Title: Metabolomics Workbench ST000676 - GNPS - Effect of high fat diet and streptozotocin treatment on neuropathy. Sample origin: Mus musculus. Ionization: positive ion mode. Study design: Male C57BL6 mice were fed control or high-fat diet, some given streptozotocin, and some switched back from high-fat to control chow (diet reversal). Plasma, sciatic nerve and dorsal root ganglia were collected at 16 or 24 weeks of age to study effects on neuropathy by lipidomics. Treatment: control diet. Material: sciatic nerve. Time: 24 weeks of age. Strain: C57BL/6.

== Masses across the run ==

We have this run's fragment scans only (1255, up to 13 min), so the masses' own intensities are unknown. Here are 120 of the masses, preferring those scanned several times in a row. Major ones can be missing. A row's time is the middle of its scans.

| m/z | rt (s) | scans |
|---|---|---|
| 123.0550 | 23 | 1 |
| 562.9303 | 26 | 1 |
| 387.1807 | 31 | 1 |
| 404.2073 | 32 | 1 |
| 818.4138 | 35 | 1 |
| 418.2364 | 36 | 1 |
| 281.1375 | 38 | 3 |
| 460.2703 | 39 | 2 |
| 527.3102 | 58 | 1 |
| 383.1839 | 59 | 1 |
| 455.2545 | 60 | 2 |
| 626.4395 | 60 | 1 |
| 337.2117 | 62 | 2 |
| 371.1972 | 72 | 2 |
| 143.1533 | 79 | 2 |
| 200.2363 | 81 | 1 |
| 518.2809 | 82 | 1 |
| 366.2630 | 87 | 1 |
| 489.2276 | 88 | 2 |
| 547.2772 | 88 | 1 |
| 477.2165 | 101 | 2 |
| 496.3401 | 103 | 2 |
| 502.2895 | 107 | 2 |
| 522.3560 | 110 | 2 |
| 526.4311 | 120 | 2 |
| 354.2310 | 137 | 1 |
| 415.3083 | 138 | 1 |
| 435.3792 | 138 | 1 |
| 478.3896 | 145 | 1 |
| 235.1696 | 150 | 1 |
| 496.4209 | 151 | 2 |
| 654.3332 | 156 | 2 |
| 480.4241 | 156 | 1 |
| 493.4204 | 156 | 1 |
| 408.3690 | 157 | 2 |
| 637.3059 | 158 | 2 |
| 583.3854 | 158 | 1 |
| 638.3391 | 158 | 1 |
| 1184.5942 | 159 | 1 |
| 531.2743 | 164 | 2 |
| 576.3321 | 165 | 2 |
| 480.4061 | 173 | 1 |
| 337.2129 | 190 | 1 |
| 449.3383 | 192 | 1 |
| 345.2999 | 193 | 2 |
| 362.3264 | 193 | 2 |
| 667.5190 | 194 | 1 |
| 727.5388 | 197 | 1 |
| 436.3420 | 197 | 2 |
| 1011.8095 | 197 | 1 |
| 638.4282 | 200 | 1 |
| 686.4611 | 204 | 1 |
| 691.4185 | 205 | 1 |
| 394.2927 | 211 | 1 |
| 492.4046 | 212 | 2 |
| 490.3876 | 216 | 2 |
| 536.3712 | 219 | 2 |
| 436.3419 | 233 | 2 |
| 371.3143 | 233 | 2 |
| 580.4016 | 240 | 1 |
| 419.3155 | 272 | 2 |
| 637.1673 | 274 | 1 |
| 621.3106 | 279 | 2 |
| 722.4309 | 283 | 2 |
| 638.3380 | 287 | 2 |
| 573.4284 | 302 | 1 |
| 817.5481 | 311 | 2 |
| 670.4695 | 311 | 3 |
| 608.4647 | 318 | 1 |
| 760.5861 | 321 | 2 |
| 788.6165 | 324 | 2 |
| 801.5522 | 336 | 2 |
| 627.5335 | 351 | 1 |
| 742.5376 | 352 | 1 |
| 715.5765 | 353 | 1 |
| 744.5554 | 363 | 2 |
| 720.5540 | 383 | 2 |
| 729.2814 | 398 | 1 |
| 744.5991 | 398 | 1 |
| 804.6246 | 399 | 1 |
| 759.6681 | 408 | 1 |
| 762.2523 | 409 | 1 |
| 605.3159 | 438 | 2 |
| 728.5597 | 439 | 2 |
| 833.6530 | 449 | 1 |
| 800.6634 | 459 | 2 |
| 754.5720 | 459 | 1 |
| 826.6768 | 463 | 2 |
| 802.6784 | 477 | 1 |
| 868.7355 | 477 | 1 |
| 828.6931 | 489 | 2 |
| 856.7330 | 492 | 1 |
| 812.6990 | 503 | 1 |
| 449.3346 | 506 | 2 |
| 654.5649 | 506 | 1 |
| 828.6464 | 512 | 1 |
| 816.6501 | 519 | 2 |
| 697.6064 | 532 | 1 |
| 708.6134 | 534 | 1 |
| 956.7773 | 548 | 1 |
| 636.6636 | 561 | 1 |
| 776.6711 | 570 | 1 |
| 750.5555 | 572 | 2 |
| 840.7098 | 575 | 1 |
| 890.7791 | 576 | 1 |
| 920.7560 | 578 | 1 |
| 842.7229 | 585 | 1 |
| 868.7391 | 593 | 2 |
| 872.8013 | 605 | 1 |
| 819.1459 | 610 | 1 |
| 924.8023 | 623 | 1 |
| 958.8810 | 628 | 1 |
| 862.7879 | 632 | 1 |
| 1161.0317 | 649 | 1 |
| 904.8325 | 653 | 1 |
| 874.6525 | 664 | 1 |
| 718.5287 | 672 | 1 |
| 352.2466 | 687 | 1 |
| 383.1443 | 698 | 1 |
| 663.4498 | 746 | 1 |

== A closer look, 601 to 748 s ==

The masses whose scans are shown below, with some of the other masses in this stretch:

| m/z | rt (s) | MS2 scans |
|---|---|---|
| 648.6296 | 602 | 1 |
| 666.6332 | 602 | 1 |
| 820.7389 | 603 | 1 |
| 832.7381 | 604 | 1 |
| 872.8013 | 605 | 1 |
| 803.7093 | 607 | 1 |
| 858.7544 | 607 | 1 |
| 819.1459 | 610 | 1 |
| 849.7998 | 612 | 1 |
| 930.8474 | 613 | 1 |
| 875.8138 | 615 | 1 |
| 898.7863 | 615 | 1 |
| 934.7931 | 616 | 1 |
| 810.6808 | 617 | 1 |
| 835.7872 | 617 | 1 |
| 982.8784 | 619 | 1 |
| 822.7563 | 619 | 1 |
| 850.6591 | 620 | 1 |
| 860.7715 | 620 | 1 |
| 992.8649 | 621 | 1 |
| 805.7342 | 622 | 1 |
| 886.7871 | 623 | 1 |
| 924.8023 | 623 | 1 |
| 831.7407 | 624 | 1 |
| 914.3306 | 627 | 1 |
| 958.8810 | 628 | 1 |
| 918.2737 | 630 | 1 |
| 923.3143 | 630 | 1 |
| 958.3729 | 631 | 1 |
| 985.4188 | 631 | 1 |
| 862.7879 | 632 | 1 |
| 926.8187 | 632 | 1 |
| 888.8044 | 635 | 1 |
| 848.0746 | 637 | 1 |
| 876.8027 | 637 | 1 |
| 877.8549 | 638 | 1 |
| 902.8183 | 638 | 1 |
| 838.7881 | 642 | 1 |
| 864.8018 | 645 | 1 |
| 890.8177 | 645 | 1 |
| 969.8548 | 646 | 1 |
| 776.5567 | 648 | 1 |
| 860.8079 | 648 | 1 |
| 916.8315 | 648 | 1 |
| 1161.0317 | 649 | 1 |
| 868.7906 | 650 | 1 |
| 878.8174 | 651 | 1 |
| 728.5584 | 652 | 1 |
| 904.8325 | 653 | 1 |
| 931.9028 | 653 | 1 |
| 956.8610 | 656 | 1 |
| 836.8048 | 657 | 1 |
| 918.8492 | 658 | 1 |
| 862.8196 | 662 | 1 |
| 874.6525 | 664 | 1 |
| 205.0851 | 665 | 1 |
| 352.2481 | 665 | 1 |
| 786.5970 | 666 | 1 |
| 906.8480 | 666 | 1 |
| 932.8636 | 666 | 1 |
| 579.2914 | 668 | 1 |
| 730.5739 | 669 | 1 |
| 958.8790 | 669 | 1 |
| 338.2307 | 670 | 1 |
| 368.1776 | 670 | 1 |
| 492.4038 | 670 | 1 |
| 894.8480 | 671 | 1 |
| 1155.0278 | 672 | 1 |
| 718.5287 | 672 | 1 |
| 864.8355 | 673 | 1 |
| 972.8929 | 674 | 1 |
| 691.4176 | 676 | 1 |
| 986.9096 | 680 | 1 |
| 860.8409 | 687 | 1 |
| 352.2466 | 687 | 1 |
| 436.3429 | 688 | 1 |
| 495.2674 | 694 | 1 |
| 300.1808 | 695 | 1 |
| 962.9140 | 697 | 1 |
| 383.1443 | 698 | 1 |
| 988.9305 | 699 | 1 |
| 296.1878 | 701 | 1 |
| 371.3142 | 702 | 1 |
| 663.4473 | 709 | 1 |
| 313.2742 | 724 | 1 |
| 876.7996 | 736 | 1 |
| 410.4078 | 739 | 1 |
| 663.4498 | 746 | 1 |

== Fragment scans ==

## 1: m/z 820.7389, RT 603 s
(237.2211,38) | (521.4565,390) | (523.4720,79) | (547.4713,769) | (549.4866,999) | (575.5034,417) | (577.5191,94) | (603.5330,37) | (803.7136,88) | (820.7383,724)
[M+NH4]+ of TG 48:2, C51H94O6 (rule-based lipid annotation). Sum composition; the individual chains are not resolved.
Assigned peaks: 521.4565 C33H61O4+ | 523.4720 C33H63O4+ | 547.4713 C35H63O4+ | 549.4866 C35H65O4+ | 575.5034 C37H67O4+ | 577.5191 C37H69O4+ | 803.7136 C51H95O6+ loss of NH3 | 820.7383 precursor

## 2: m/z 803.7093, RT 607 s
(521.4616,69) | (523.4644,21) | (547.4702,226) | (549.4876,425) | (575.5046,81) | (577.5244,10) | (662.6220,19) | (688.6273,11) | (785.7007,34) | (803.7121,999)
Appears at about the same time as scan 1, and the two masses fit one molecule, C51H94O6, as [M+NH4]+ there and [M+H]+ here. The ion is then C51H95O6+.
Assigned peaks: 547.4702 C35H63O4+ | 549.4876 C35H65O4+ | 575.5046 C37H67O4+ | 785.7007 C51H93O5+ loss of H2O | 803.7121 precursor

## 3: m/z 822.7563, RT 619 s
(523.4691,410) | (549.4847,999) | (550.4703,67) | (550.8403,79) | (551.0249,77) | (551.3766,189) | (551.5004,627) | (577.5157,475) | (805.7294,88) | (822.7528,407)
Lipid: TG 48:1 (C51H96O6, [M+NH4]+). Only the total of carbons and double bonds is known.
Assigned peaks: 523.4691 C33H63O4+ | 549.4847 C35H65O4+ | 551.5004 C35H67O4+ | 577.5157 C37H69O4+ | 805.7294 C51H97O6+ loss of NH3 | 822.7528 precursor

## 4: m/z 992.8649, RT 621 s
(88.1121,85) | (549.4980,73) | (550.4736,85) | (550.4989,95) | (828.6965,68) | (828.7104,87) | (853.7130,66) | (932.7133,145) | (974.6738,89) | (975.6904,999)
Best ion formula, uncertain: C64H114NO6+.

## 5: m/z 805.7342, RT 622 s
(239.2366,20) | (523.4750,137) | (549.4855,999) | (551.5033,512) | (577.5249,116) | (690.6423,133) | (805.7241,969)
Comes out with scan 3, and the two masses fit one molecule, C51H96O6, as [M+NH4]+ there and [M+H]+ here. That would make the ion C51H97O6+.
Assigned peaks: 549.4855 C35H65O4+ | 551.5033 C35H67O4+ | 805.7241 precursor

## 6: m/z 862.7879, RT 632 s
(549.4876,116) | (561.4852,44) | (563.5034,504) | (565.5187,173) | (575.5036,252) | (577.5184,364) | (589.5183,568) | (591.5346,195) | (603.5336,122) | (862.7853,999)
Lipid: TG 51:2 (C54H100O6, [M+NH4]+).
Assigned peaks: 549.4876 C35H65O4+ | 561.4852 C36H65O4+ | 563.5034 C36H67O4+ | 565.5187 C36H69O4+ | 575.5036 C37H67O4+ | 577.5184 C37H69O4+ | 589.5183 C38H69O4+ | 591.5346 C38H71O4+ | 603.5336 C39H71O4+ | 862.7853 precursor

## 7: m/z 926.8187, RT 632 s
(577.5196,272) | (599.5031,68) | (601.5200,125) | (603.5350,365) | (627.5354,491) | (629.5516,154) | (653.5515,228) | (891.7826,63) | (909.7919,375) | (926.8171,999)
Ion formula C59H108NO6+; adduct and structure open. (p = 0.99).
Assigned peaks: 599.5031 C39H67O4+ | 601.5200 C39H69O4+ | 603.5350 C39H71O4+ | 627.5354 C41H71O4+ | 629.5516 C41H73O4+ | 653.5515 C43H73O4+ | 909.7919 C59H105O6+ loss of NH3 | 926.8171 precursor

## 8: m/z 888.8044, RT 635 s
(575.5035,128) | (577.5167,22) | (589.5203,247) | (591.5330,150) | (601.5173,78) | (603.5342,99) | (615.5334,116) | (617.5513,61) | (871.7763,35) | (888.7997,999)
[M+NH4]+ of TG 53:3, C56H102O6 (rule-based lipid annotation). Sum composition; the individual chains are not resolved.
Assigned peaks: 575.5035 C37H67O4+ | 577.5167 C37H69O4+ | 589.5203 C38H69O4+ | 591.5330 C38H71O4+ | 601.5173 C39H69O4+ | 603.5342 C39H71O4+ | 615.5334 C40H71O4+ | 617.5513 C40H73O4+ | 871.7763 C56H103O6+ loss of NH3 | 888.7997 precursor

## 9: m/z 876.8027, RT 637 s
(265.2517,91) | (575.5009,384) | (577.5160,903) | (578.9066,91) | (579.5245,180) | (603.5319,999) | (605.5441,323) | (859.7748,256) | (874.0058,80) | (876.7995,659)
Level 3: TG 52:2 | C55H102O6 | [M+NH4]+. Sum composition; the individual chains are not resolved.
Assigned peaks: 265.2517 C18H33O+ | 575.5009 C37H67O4+ | 577.5160 C37H69O4+ | 603.5319 C39H71O4+ | 859.7748 C55H103O6+ loss of NH3 | 876.7995 precursor

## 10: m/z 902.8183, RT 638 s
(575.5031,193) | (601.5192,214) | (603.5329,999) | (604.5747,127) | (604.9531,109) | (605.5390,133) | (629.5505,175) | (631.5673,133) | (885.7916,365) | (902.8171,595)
Lipid: TG 54:3 (C57H104O6, [M+NH4]+). Sum composition; the individual chains are not resolved.
Assigned peaks: 575.5031 C37H67O4+ | 601.5192 C39H69O4+ | 603.5329 C39H71O4+ | 605.5390 C38H71NO4+• | 629.5505 C41H73O4+ | 631.5673 C41H75O4+ | 885.7916 C57H105O6+ loss of NH3 | 902.8171 precursor

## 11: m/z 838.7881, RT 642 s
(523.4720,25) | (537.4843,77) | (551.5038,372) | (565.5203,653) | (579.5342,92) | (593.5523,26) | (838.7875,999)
triacylglycerol; TG 49:0; C52H100O6; [M+NH4]+. Only the total of carbons and double bonds is known.
Assigned peaks: 537.4843 C34H65O4+ | 551.5038 C35H67O4+ | 565.5203 C36H69O4+ | 579.5342 C37H71O4+ | 838.7875 precursor

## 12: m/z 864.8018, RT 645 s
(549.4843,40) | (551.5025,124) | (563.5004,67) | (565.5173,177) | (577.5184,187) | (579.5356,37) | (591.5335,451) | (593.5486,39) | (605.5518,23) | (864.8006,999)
Lipid: TG 51:1 (C54H102O6, [M+NH4]+). Sum composition; the individual chains are not resolved.
Assigned peaks: 549.4843 C35H65O4+ | 551.5025 C35H67O4+ | 563.5004 C36H67O4+ | 565.5173 C36H69O4+ | 577.5184 C37H69O4+ | 579.5356 C37H71O4+ | 591.5335 C38H71O4+ | 593.5486 C38H73O4+ | 605.5518 C39H73O4+ | 864.8006 precursor

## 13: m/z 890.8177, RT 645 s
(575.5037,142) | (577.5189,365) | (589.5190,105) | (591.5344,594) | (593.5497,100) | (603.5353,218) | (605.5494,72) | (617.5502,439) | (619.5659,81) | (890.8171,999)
Level 3: TG 53:2 | C56H104O6 | [M+NH4]+.
Assigned peaks: 575.5037 C37H67O4+ | 577.5189 C37H69O4+ | 589.5190 C38H69O4+ | 591.5344 C38H71O4+ | 593.5497 C38H73O4+ | 603.5353 C39H71O4+ | 605.5494 C39H73O4+ | 617.5502 C40H73O4+ | 619.5659 C40H75O4+ | 890.8171 precursor

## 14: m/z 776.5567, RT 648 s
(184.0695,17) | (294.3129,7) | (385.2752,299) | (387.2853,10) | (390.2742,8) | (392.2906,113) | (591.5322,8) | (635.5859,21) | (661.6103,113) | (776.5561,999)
Ion formula C45H79NO7P+; adduct and structure open. (p = 0.99). Likely class: Glycerophospholipids.
Assigned peaks: 385.2752 C28H35N+• | 392.2906 C20H43NO4P+ | 776.5561 precursor

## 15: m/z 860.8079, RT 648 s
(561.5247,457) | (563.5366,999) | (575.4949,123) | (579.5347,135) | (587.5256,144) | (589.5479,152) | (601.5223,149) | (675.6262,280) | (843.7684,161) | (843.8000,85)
Likely formula C55H102O5 ([M+NH4]+, ion C55H106NO5+). (p = 0.95). Likely class: Glycerolipids.
Assigned peaks: 561.5247 C37H69O3+ | 563.5366 C37H71O3+ | 579.5347 C37H71O4+ | 587.5256 C38H69NO3+• | 675.6262 C44H83O4+ loss of C11H23NO

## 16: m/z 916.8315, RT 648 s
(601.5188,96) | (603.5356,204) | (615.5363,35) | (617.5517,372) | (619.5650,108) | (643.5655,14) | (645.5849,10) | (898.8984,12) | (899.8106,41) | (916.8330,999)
[M+NH4]+ of TG 55:3, C58H106O6 (rule-based lipid annotation). Only the total of carbons and double bonds is known.
Assigned peaks: 601.5188 C39H69O4+ | 603.5356 C39H71O4+ | 615.5363 C40H71O4+ | 617.5517 C40H73O4+ | 619.5650 C40H75O4+ | 916.8330 precursor

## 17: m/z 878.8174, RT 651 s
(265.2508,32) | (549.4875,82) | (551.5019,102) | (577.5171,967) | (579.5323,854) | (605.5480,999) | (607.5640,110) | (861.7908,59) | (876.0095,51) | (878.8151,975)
Lipid: TG 52:1 (C55H104O6, [M+NH4]+). Only the total of carbons and double bonds is known.
Assigned peaks: 549.4875 C35H65O4+ | 551.5019 C35H67O4+ | 577.5171 C37H69O4+ | 579.5323 C37H71O4+ | 605.5480 C39H73O4+ | 607.5640 C39H75O4+ | 861.7908 C55H105O6+ loss of NH3 | 878.8151 precursor

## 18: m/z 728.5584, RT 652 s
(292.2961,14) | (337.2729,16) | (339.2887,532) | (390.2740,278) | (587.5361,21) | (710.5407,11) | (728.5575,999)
Likely formula C41H78NO7P ([M+H]+, ion C41H79NO7P+). (p = 1.00).
Assigned peaks: 339.2887 C21H39O3+ | 390.2740 C20H41NO4P+ | 728.5575 precursor

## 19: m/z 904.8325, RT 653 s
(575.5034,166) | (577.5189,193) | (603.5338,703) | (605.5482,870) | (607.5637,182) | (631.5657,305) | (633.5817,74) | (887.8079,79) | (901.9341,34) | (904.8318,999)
triacylglycerol; TG 54:2; C57H106O6; [M+NH4]+. Only the total of carbons and double bonds is known.
Assigned peaks: 575.5034 C37H67O4+ | 577.5189 C37H69O4+ | 603.5338 C39H71O4+ | 605.5482 C39H73O4+ | 607.5637 C39H75O4+ | 631.5657 C41H75O4+ | 633.5817 C41H77O4+ | 887.8079 C57H107O6+ loss of NH3 | 904.8318 precursor

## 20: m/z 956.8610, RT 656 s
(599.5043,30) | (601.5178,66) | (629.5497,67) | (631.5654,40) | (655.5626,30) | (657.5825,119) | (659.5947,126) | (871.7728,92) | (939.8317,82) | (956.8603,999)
triacylglycerol; TG 58:4; C61H110O6; [M+NH4]+.
Assigned peaks: 599.5043 C39H67O4+ | 601.5178 C39H69O4+ | 629.5497 C41H73O4+ | 631.5654 C41H75O4+ | 655.5626 C43H75O4+ | 657.5825 C43H77O4+ | 659.5947 C43H79O4+ | 871.7728 C56H103O6+ loss of C5H11N | 939.8317 C61H111O6+ loss of NH3 | 956.8603 precursor

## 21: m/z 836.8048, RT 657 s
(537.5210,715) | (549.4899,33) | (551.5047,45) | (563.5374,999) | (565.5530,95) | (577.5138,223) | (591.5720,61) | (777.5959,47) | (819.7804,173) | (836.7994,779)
Best ion formula, uncertain: C53H106NO5+.
Assigned peaks: 537.5210 C35H69O3+ | 551.5047 C35H67O4+ | 563.5374 C37H71O3+ | 565.5530 C37H73O3+ | 591.5720 C39H75O3+ | 819.7804 C53H103O5+ loss of NH3 | 836.7994 precursor

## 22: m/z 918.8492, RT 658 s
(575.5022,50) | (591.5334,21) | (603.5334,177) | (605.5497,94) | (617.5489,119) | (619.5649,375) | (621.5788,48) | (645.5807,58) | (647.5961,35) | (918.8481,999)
triacylglycerol; TG 55:2; C58H108O6; [M+NH4]+.
Assigned peaks: 575.5022 C37H67O4+ | 591.5334 C38H71O4+ | 603.5334 C39H71O4+ | 605.5497 C39H73O4+ | 617.5489 C40H73O4+ | 619.5649 C40H75O4+ | 621.5788 C40H77O4+ | 645.5807 C42H77O4+ | 647.5961 C42H79O4+ | 918.8481 precursor

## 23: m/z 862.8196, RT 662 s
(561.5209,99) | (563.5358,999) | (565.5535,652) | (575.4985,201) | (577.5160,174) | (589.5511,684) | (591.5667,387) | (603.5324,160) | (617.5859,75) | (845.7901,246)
C55H104O5, [M+NH4]+: TG O-52:2 or an isomer (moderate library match). Sum composition; the individual chains are not resolved.
Assigned peaks: 563.5358 C37H71O3+ | 577.5160 C37H69O4+ | 589.5511 C39H73O3+ | 591.5667 C39H75O3+

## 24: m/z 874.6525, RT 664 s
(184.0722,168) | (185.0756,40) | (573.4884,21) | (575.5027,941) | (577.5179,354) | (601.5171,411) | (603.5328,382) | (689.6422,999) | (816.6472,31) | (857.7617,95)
[M+H]+ of PS 42:1, C48H92NO10P (rule-based lipid annotation).
Assigned peaks: 575.5027 C37H67O4+ | 577.5179 C37H69O4+ | 601.5171 C39H69O4+ | 603.5328 C39H71O4+ | 689.6422 C45H85O4+ loss of C3H8NO6P

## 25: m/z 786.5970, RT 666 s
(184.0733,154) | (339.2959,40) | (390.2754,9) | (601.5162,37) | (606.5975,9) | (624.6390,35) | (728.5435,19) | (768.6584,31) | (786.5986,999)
Level 3: PC 36:2 | C44H84NO8P | [M+H]+. Sum composition; the individual chains are not resolved.
Assigned peaks: 184.0733 C5H15NO4P+ | 601.5162 C39H69O4+ | 606.5975 C43H76N+ | 786.5986 precursor

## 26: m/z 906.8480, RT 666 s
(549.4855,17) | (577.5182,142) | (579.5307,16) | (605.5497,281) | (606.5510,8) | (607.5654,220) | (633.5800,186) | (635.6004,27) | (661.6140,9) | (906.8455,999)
[M+NH4]+ of TG 54:1, C57H108O6 (rule-based lipid annotation).
Assigned peaks: 549.4855 C35H65O4+ | 577.5182 C37H69O4+ | 579.5307 C37H71O4+ | 605.5497 C39H73O4+ | 607.5654 C39H75O4+ | 633.5800 C41H77O4+ | 906.8455 precursor

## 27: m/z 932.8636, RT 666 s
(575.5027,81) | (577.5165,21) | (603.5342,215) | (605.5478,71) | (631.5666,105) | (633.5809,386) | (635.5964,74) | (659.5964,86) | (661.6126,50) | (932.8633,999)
Lipid: TG 56:2 (C59H110O6, [M+NH4]+).
Assigned peaks: 575.5027 C37H67O4+ | 577.5165 C37H69O4+ | 603.5342 C39H71O4+ | 605.5478 C39H73O4+ | 631.5666 C41H75O4+ | 633.5809 C41H77O4+ | 635.5964 C41H79O4+ | 659.5964 C43H79O4+ | 661.6126 C43H81O4+ | 932.8633 precursor

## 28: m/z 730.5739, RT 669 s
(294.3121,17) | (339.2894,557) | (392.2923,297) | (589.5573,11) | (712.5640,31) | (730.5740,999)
Ion formula C41H81NO7P+; adduct and structure open. (p = 1.00). Likely class: Glycerophospholipids.
Assigned peaks: 339.2894 C21H39O3+ | 712.5640 C41H79NO6P+ loss of H2O | 730.5740 precursor

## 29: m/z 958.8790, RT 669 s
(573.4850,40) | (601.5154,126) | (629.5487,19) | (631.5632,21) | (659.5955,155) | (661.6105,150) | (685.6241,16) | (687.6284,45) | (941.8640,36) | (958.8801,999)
[M+NH4]+ of TG 58:3, C61H112O6 (rule-based lipid annotation). Sum composition; the individual chains are not resolved.
Assigned peaks: 573.4850 C37H65O4+ | 601.5154 C39H69O4+ | 629.5487 C41H73O4+ | 631.5632 C41H75O4+ | 659.5955 C43H79O4+ | 661.6105 C43H81O4+ | 687.6284 C45H83O4+ | 958.8801 precursor

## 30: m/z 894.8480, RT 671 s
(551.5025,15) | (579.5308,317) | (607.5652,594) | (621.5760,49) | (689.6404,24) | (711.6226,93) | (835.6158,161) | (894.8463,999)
Level 3: TG 53:0 | C56H108O6 | [M+NH4]+. Only the total of carbons and double bonds is known.
Assigned peaks: 579.5308 C37H71O4+ | 607.5652 C39H75O4+ | 621.5760 C40H77O4+ | 894.8463 precursor

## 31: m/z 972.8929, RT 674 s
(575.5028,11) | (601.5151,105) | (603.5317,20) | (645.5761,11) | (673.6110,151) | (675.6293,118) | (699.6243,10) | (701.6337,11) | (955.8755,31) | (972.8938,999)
Level 3: TG 59:3 | C62H114O6 | [M+NH4]+.
Assigned peaks: 575.5028 C37H67O4+ | 601.5151 C39H69O4+ | 603.5317 C39H71O4+ | 645.5761 C42H77O4+ | 673.6110 C44H81O4+ | 675.6293 C44H83O4+ | 699.6243 C46H83O4+ | 972.8938 precursor

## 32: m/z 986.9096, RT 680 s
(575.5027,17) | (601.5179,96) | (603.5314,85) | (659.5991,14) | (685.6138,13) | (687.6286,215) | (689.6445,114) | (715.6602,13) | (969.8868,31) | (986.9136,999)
Level 3: TG 60:3 | C63H116O6 | [M+NH4]+.
Assigned peaks: 575.5027 C37H67O4+ | 601.5179 C39H69O4+ | 603.5314 C39H71O4+ | 685.6138 C45H81O4+ | 687.6286 C45H83O4+ | 689.6445 C45H85O4+ | 715.6602 C47H87O4+ | 969.8868 C63H117O6+ loss of NH3 | 986.9136 precursor

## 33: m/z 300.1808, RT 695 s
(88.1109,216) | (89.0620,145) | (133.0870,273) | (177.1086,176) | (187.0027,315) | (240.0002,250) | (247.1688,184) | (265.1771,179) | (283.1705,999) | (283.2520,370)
Best ion formula, uncertain: C15H26NO5+. Much of the strong signal is not assigned to this ion.

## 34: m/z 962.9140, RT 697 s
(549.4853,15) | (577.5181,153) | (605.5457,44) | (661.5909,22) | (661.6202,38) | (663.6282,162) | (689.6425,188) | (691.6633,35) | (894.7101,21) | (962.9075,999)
Lipid: TG 58:1 (C61H116O6, [M+NH4]+).
Assigned peaks: 549.4853 C35H65O4+ | 577.5181 C37H69O4+ | 605.5457 C39H73O4+ | 663.6282 C43H83O4+ | 689.6425 C45H85O4+ | 962.9075 precursor

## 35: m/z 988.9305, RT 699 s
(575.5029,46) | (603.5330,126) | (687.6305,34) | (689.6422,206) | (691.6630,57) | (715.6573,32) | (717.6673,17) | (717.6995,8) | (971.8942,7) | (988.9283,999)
Lipid: TG 60:2 (C63H118O6, [M+NH4]+). Sum composition; the individual chains are not resolved.
Assigned peaks: 575.5029 C37H67O4+ | 603.5330 C39H71O4+ | 689.6422 C45H85O4+ | 715.6573 C47H87O4+ | 988.9283 precursor

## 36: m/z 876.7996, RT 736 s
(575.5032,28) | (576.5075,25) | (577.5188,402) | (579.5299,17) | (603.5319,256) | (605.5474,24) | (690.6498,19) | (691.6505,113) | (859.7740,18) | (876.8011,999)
triacylglycerol; TG 52:2; C55H102O6; [M+NH4]+.
Assigned peaks: 575.5032 C37H67O4+ | 577.5188 C37H69O4+ | 579.5299 C37H71O4+ | 603.5319 C39H71O4+ | 605.5474 C39H73O4+ | 859.7740 C55H103O6+ loss of NH3 | 876.8011 precursor

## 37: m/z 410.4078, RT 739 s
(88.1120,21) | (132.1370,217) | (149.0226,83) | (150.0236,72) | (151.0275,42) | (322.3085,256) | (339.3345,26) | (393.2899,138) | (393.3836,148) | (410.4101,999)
Low-mass fragments fit 132.1370 C7H18NO+, 88.1120 C5H14N+. Formula: undetermined. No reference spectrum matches.

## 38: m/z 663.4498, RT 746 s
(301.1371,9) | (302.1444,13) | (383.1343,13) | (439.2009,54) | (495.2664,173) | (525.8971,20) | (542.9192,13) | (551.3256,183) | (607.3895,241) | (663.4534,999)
Neutral formula C42H63O4P ([M+H]+); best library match Tris(2,4-di-tert-butylphenyl)phosphate, SMILES CC(C)(C)c1ccc(OP(=O)(Oc2ccc(C(C)(C)C)cc2C(C)(C)C)Oc2ccc(C(C)(C)C)cc2C(C)(C)C)c(C(C)(C)C)c1. A positional isomer or stereoisomer could give the same spectrum.
Assigned peaks: 439.2009 C26H32O4P+ | 495.2664 C30H40O4P+ loss of C12H24 | 551.3256 C34H48O4P+ loss of C8H16 | 607.3895 C38H56O4P+ loss of C4H8 | 663.4534 precursor

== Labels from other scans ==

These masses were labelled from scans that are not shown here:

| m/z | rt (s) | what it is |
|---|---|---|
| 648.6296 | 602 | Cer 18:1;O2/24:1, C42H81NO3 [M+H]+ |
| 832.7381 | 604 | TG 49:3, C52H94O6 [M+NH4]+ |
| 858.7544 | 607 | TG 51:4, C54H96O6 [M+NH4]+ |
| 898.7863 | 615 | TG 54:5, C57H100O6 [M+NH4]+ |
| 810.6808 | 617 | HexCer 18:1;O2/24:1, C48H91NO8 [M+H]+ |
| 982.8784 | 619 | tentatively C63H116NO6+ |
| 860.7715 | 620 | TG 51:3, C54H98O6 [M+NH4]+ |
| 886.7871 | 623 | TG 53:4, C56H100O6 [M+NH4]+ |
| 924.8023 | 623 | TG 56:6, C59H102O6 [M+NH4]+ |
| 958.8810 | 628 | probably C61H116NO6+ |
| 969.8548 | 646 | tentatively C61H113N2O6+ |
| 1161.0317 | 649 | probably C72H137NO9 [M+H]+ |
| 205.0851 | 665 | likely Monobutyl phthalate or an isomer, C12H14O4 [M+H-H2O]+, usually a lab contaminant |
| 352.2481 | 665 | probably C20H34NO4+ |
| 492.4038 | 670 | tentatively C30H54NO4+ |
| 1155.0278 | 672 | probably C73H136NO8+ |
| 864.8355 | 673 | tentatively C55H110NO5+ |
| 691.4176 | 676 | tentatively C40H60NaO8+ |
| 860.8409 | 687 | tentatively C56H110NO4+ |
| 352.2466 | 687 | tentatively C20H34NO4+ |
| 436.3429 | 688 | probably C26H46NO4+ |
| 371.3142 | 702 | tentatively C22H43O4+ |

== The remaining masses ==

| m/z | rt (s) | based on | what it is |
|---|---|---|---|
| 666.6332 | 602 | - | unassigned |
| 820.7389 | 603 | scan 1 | TG 48:2, C51H94O6 [M+NH4]+ |
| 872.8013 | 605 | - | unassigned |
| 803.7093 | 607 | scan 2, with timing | probably [M+H]+ of the molecule that gives 820.7389 (TG 48:2) |
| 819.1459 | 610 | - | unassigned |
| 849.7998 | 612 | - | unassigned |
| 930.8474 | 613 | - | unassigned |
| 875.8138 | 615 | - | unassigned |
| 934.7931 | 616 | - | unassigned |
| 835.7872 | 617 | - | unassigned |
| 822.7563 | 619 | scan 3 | TG 48:1, C51H96O6 [M+NH4]+ |
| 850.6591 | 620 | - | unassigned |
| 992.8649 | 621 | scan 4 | tentatively C64H114NO6+ |
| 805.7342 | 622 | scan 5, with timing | probably [M+H]+ of the molecule that gives 822.7563 (TG 48:1) |
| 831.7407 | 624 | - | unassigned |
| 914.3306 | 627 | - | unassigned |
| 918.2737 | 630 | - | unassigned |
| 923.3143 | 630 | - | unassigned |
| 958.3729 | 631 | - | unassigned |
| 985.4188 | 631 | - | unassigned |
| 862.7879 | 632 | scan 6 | TG 51:2, C54H100O6 [M+NH4]+ |
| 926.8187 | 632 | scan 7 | C59H108NO6+ |
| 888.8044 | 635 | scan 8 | TG 53:3, C56H102O6 [M+NH4]+ |
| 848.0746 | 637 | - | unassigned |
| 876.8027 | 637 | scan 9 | TG 52:2, C55H102O6 [M+NH4]+ |
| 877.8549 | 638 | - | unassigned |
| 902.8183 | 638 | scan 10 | TG 54:3, C57H104O6 [M+NH4]+ |
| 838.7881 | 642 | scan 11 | TG 49:0, C52H100O6 [M+NH4]+ |
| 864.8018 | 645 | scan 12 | TG 51:1, C54H102O6 [M+NH4]+ |
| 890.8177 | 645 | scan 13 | TG 53:2, C56H104O6 [M+NH4]+ |
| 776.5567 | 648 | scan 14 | C45H79NO7P+ |
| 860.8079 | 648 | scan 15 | probably C55H102O5 [M+NH4]+ |
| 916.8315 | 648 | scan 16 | TG 55:3, C58H106O6 [M+NH4]+ |
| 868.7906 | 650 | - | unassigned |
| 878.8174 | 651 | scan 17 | TG 52:1, C55H104O6 [M+NH4]+ |
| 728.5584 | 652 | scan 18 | probably C41H78NO7P [M+H]+ |
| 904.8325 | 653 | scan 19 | TG 54:2, C57H106O6 [M+NH4]+ |
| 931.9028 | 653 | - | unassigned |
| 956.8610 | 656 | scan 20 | TG 58:4, C61H110O6 [M+NH4]+ |
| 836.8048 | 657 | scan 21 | tentatively C53H106NO5+ |
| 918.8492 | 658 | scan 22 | TG 55:2, C58H108O6 [M+NH4]+ |
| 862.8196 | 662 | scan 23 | tentatively TG O-52:2 or an isomer, C55H104O5 [M+NH4]+ |
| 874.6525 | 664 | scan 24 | PS 42:1, C48H92NO10P [M+H]+ |
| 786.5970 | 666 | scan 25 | PC 36:2, C44H84NO8P [M+H]+ |
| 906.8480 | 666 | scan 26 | TG 54:1, C57H108O6 [M+NH4]+ |
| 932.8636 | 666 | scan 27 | TG 56:2, C59H110O6 [M+NH4]+ |
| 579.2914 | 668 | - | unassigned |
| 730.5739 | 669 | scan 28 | C41H81NO7P+ |
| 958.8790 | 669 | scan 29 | TG 58:3, C61H112O6 [M+NH4]+ |
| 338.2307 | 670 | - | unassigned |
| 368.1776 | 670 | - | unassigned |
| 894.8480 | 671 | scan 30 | TG 53:0, C56H108O6 [M+NH4]+ |
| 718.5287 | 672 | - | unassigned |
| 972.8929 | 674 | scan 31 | TG 59:3, C62H114O6 [M+NH4]+ |
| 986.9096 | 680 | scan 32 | TG 60:3, C63H116O6 [M+NH4]+ |
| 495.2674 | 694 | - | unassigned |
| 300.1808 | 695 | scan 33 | tentatively C15H26NO5+ (the spectrum may be mixed) |
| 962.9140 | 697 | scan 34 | TG 58:1, C61H116O6 [M+NH4]+ |
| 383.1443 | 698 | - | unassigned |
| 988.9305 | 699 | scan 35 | TG 60:2, C63H118O6 [M+NH4]+ |
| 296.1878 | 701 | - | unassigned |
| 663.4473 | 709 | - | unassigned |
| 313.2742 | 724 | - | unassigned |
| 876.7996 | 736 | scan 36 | TG 52:2, C55H102O6 [M+NH4]+ |
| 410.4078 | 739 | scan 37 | unassigned |
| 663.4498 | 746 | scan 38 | putatively Tris(2,4-di-tert-butylphenyl)phosphate, C42H63O4P [M+H]+, usually a lab contaminant |

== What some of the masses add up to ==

- At 603 s, 2 masses probably come from one molecule, TG 48:2 (C51H94O6): 820.7389 [M+NH4]+ and 803.7093 [M+H]+.
- At 619 s, 2 masses probably come from one molecule, TG 48:1 (C51H96O6): 822.7563 [M+NH4]+ and 805.7342 [M+H]+.